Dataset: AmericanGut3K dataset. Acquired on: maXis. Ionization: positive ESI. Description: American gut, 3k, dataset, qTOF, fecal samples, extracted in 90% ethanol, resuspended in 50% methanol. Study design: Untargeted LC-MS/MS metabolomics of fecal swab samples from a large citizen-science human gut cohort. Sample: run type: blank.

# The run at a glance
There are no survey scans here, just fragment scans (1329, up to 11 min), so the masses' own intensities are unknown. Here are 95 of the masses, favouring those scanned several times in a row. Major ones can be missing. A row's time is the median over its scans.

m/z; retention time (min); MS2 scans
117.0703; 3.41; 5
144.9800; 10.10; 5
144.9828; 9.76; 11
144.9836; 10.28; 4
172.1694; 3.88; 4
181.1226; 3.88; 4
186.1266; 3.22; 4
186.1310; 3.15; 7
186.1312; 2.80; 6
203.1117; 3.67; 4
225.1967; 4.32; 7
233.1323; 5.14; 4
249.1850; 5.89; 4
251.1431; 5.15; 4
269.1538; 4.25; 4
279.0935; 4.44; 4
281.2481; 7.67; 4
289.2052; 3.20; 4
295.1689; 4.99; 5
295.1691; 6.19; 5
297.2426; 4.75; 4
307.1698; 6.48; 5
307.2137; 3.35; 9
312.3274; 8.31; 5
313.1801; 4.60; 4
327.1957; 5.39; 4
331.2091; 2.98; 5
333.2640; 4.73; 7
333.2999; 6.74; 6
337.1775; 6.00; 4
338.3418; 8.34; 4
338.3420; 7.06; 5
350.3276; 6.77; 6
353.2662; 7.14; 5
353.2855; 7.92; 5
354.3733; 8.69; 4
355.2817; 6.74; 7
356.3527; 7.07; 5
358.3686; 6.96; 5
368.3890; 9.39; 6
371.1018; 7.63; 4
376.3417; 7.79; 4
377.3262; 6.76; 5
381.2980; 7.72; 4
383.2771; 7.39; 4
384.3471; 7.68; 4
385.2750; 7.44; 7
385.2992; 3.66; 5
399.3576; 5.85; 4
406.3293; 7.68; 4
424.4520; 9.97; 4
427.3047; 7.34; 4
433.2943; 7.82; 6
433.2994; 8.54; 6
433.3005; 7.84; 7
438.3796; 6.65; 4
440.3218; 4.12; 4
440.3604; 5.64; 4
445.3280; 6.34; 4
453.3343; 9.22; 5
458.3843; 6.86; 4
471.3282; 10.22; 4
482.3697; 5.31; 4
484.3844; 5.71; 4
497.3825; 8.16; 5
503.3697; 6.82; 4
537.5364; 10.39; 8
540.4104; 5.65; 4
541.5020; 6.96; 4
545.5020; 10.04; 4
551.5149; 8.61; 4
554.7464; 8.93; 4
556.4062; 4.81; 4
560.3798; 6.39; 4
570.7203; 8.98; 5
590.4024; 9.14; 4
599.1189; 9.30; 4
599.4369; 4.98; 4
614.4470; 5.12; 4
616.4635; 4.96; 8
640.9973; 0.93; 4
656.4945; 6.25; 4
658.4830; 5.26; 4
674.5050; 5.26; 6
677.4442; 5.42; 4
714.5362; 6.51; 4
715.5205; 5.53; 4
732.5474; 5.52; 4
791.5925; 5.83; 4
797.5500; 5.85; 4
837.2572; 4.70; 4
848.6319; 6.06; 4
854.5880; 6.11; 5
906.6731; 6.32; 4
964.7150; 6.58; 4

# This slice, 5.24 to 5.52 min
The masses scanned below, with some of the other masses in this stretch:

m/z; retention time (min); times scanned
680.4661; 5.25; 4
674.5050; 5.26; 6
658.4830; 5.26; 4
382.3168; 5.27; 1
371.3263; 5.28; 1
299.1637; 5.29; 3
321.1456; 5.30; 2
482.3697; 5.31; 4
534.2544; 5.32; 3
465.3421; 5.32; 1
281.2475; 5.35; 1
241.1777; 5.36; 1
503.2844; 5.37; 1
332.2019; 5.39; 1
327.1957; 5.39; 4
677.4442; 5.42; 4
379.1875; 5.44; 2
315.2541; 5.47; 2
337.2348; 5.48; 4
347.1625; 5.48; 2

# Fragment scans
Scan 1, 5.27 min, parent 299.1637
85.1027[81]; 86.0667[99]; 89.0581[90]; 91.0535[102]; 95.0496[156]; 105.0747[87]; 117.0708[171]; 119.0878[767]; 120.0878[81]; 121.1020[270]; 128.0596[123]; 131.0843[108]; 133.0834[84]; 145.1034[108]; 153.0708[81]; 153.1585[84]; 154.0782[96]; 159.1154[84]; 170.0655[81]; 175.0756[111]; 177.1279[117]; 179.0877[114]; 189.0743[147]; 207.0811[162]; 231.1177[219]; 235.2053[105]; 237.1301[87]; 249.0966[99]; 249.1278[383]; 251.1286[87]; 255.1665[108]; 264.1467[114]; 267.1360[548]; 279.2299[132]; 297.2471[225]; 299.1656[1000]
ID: The ion is C19H23O3+.

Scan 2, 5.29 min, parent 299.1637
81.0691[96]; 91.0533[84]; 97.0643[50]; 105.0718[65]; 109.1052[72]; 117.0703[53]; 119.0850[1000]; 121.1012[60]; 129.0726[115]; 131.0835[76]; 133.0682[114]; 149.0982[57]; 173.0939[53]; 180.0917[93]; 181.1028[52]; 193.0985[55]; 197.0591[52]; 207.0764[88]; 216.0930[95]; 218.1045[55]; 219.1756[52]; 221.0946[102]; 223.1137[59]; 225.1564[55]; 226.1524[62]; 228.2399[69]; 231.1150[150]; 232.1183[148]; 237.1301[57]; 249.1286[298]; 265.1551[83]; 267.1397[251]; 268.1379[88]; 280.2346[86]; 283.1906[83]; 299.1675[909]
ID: Fragments with one fitting formula: 121.1012 C9H13+, 119.0850 C9H11+, 117.0703 C9H9+, 91.0533 C7H7+, 81.0691 C6H9+. Formula candidates: C19H23O3+, score 0.49.

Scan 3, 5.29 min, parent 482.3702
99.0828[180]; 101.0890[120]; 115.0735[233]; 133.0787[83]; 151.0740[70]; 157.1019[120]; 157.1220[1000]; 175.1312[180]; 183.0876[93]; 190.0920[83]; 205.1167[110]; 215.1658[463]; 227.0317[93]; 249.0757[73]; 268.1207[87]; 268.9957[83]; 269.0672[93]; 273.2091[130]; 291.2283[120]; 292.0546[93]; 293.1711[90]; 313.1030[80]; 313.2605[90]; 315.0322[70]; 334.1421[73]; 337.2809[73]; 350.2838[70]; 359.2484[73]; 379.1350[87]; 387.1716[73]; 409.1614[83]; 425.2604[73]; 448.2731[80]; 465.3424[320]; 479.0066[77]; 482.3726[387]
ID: Tentative composition C24H52NO8+. This scan alone may not settle the call. (p = 0.84).
Fragment ions: 157.1220: C9H17O2+; 215.1658: C15H21N+•; 465.3424: C24H49O8+ (loss of NH3); 482.3726: C24H52NO8+ precursor

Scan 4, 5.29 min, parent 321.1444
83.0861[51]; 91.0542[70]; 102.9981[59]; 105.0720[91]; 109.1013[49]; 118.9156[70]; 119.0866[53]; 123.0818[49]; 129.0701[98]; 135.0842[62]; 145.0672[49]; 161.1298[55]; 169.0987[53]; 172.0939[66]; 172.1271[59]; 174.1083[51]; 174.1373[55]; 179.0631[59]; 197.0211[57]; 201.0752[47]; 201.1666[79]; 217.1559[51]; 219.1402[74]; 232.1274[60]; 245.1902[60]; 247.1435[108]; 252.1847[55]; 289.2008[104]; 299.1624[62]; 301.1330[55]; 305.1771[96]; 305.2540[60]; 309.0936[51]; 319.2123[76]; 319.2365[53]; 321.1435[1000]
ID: Tentative composition C19H22NaO3+. Another ion of the same compound would help confirm this.

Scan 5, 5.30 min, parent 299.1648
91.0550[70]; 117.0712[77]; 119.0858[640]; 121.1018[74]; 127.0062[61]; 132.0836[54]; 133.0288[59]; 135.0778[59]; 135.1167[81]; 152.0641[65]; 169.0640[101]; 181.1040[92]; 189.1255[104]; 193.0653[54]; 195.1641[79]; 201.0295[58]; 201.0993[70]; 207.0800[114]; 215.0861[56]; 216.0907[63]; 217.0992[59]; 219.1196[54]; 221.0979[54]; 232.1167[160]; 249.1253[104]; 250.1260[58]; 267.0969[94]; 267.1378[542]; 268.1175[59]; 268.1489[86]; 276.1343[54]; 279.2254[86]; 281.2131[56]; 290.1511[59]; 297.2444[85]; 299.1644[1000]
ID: The ion is C19H23O3+. (p = 0.91).
Fragment ions: 91.0550: C7H7+; 119.0858: C9H11+; 121.1018: C9H13+; 133.0288: C8H5O2+; 135.1167: C10H15+; 169.0640: C12H9O+; 215.0861: C17H11+; 249.1253: C18H17O+; 267.1378: C18H19O2+ (loss of CH4O); 299.1644: C19H23O3+ precursor

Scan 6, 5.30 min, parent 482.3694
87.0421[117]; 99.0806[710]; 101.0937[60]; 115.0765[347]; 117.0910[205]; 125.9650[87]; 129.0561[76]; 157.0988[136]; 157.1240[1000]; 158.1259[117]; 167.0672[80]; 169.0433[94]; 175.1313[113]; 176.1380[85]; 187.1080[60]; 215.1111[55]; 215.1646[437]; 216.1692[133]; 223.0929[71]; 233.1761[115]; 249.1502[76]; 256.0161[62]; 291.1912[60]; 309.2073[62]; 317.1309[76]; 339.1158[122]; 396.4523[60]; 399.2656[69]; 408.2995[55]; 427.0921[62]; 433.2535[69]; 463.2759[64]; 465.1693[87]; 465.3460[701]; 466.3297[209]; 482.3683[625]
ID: The ion is C24H52NO8+. This scan alone may not settle the call.

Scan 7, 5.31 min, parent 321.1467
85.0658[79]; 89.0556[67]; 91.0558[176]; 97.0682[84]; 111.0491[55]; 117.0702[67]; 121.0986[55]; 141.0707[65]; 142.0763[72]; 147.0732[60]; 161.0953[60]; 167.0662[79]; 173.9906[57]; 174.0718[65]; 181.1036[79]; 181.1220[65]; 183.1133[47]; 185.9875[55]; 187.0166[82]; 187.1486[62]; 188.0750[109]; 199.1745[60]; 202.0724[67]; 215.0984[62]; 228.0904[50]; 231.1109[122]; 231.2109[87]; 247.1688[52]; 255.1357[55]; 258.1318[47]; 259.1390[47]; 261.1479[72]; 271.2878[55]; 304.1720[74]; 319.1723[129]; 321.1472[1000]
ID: Tentative composition C19H22NaO3+. Another ion of the same compound would help confirm this.

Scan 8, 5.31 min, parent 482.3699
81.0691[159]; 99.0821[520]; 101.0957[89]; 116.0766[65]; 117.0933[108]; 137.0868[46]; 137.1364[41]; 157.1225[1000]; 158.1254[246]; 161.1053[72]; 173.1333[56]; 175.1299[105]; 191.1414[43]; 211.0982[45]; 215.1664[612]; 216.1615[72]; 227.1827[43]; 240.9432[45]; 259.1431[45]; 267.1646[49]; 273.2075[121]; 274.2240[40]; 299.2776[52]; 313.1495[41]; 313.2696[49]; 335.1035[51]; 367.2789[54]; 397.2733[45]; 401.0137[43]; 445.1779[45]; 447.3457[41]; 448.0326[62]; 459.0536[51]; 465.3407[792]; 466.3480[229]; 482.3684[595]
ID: Tentative composition C24H52NO8+. This scan alone may not settle the call. (p = 0.81).
Fragment ions: 81.0691: C6H9+; 101.0957: C6H13O+; 157.1225: C9H17O2+; 191.1414: C13H19O+; 215.1664: C15H21N+•; 465.3407: C24H49O8+ (loss of NH3); 482.3684: C24H52NO8+ precursor

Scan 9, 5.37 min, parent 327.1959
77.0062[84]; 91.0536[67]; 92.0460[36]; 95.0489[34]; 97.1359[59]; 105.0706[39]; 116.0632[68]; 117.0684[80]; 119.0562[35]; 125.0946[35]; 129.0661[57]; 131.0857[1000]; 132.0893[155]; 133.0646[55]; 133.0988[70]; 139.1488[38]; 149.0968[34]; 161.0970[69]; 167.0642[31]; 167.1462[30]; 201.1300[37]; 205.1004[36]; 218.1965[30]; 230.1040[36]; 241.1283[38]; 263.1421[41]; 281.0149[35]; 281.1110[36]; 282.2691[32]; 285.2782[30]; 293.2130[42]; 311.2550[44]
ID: C21H27O3+; most likely C21H26O3 as [M+H]+. No structure assigned. (p = 0.76).
Fragment ions: 91.0536: C7H7+; 131.0857: C10H11+; 133.0646: C9H9O+; 263.1421: C19H19O+

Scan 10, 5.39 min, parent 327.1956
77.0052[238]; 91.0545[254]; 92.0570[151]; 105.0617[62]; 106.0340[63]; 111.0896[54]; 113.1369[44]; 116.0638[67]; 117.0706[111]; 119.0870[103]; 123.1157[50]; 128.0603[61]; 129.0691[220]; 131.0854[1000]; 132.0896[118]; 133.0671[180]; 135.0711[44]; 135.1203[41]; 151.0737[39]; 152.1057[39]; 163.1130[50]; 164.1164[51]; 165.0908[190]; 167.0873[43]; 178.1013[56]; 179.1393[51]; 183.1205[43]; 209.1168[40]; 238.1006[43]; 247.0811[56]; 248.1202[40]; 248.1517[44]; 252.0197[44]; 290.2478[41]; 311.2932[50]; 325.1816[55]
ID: The ion is C21H27O3+. (p = 0.96).
Fragment ions: 91.0545: C7H7+; 117.0706: C9H9+; 123.1157: C9H15+; 129.0691: C10H9+; 131.0854: C10H11+; 165.0908: C10H13O2+

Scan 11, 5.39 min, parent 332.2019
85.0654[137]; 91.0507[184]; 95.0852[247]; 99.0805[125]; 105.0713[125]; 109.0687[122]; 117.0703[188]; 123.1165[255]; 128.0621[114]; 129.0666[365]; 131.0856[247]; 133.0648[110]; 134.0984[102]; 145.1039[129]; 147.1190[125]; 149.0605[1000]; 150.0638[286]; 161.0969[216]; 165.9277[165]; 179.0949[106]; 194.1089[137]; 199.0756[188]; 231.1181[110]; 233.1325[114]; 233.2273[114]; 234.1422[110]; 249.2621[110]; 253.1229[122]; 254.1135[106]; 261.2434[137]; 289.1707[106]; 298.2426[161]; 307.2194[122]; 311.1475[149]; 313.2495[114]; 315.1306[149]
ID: Fragments with one fitting formula: 131.0856 C10H11+, 123.1165 C9H15+, 117.0703 C9H9+, 95.0852 C7H11+, 85.0654 C5H9O+.

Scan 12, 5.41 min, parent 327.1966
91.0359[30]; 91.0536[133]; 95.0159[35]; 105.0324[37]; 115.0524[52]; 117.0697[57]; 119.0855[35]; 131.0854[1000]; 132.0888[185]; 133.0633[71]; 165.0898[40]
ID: C21H27O3+; most likely C21H26O3 as [M+H]+. No structure assigned. (p = 0.70).
Fragment ions: 91.0536: C7H7+; 117.0697: C9H9+; 131.0854: C10H11+

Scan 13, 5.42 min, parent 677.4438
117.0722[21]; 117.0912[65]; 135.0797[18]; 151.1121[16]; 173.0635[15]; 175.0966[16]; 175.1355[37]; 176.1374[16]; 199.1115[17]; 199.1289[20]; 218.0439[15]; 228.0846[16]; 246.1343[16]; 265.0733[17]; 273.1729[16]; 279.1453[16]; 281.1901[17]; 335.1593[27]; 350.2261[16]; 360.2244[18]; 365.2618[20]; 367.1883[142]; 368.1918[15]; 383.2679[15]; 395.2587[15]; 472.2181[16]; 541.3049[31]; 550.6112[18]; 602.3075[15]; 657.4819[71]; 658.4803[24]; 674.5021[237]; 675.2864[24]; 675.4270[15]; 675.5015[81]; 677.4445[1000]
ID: Fragments with one fitting formula: 151.1121 C10H15O+, 117.0912 C6H13O2+.

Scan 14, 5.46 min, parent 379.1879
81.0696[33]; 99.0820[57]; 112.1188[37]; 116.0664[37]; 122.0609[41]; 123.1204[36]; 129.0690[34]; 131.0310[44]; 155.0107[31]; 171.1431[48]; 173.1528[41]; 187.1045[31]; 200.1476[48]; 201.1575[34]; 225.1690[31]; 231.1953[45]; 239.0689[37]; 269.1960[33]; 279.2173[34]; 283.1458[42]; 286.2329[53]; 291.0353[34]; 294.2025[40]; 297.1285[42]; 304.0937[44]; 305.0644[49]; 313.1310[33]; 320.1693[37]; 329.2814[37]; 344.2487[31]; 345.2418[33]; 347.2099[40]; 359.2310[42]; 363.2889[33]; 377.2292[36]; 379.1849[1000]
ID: Tentative composition C22H28NaO4+. This scan alone may not settle the call.

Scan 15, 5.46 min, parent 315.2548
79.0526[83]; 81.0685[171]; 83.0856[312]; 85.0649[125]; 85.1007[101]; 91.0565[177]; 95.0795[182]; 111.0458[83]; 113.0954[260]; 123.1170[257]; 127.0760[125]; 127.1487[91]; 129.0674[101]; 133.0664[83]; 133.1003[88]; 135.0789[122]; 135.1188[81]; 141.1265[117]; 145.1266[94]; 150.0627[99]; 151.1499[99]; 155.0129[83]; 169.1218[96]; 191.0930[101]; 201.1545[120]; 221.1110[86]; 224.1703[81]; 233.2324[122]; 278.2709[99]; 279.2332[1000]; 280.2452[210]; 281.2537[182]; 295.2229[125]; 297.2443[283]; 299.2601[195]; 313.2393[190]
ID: Tentative composition C18H35O4+. This scan alone may not settle the call.

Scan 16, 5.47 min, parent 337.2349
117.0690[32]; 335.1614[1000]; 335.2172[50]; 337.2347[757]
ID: Tentative composition C20H33O4+. This scan alone may not settle the call.

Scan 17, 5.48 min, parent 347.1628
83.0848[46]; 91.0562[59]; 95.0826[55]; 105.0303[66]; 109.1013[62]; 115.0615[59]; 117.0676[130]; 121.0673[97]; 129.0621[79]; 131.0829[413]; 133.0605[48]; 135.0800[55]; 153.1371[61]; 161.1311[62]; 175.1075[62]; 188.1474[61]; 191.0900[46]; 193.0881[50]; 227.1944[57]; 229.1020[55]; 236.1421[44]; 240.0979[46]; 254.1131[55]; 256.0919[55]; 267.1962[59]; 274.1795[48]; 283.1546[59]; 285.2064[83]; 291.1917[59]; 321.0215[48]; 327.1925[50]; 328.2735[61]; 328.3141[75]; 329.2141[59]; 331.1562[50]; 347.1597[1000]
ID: Neutral losses: HPO3 to 267.1962. Fragments with one fitting formula: 109.1013 C8H13+, 83.0848 C6H11+.

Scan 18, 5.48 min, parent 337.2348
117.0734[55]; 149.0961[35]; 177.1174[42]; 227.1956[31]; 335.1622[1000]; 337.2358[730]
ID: Tentative composition C20H33O4+. This scan alone may not settle the call.

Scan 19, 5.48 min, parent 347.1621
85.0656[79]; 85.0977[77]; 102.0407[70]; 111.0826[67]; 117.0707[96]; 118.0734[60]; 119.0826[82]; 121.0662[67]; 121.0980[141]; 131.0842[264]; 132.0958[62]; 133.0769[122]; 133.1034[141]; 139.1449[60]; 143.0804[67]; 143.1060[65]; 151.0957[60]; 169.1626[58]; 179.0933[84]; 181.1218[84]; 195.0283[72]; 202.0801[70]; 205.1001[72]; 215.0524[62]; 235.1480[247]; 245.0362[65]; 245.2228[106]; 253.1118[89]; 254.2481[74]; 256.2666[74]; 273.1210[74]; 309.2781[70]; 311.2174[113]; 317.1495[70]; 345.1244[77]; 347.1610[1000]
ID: Neutral losses: CH2O to 317.1495. Fragments with one fitting formula: 143.0804 C6H11N2O2+, 117.0707 C9H9+, 85.0656 C5H9O+.

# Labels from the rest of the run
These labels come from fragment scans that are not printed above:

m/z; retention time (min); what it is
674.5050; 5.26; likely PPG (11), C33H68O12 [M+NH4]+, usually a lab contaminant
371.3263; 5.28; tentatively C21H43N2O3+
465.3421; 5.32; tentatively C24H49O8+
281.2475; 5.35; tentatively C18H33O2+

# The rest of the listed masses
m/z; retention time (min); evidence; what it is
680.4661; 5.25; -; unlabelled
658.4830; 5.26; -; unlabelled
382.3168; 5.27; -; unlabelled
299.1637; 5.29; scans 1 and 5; probably C19H23O3+
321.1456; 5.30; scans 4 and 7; tentatively C19H22NaO3+
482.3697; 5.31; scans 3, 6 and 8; tentatively C24H52NO8+
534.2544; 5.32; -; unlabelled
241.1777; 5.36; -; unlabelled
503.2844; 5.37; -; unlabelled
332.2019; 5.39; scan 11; unlabelled
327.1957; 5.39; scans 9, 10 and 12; probably C21H26O3 [M+H]+
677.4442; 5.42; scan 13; unlabelled
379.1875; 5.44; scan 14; tentatively C22H28NaO4+
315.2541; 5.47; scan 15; tentatively C18H35O4+
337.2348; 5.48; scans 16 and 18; tentatively C20H33O4+
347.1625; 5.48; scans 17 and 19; unlabelled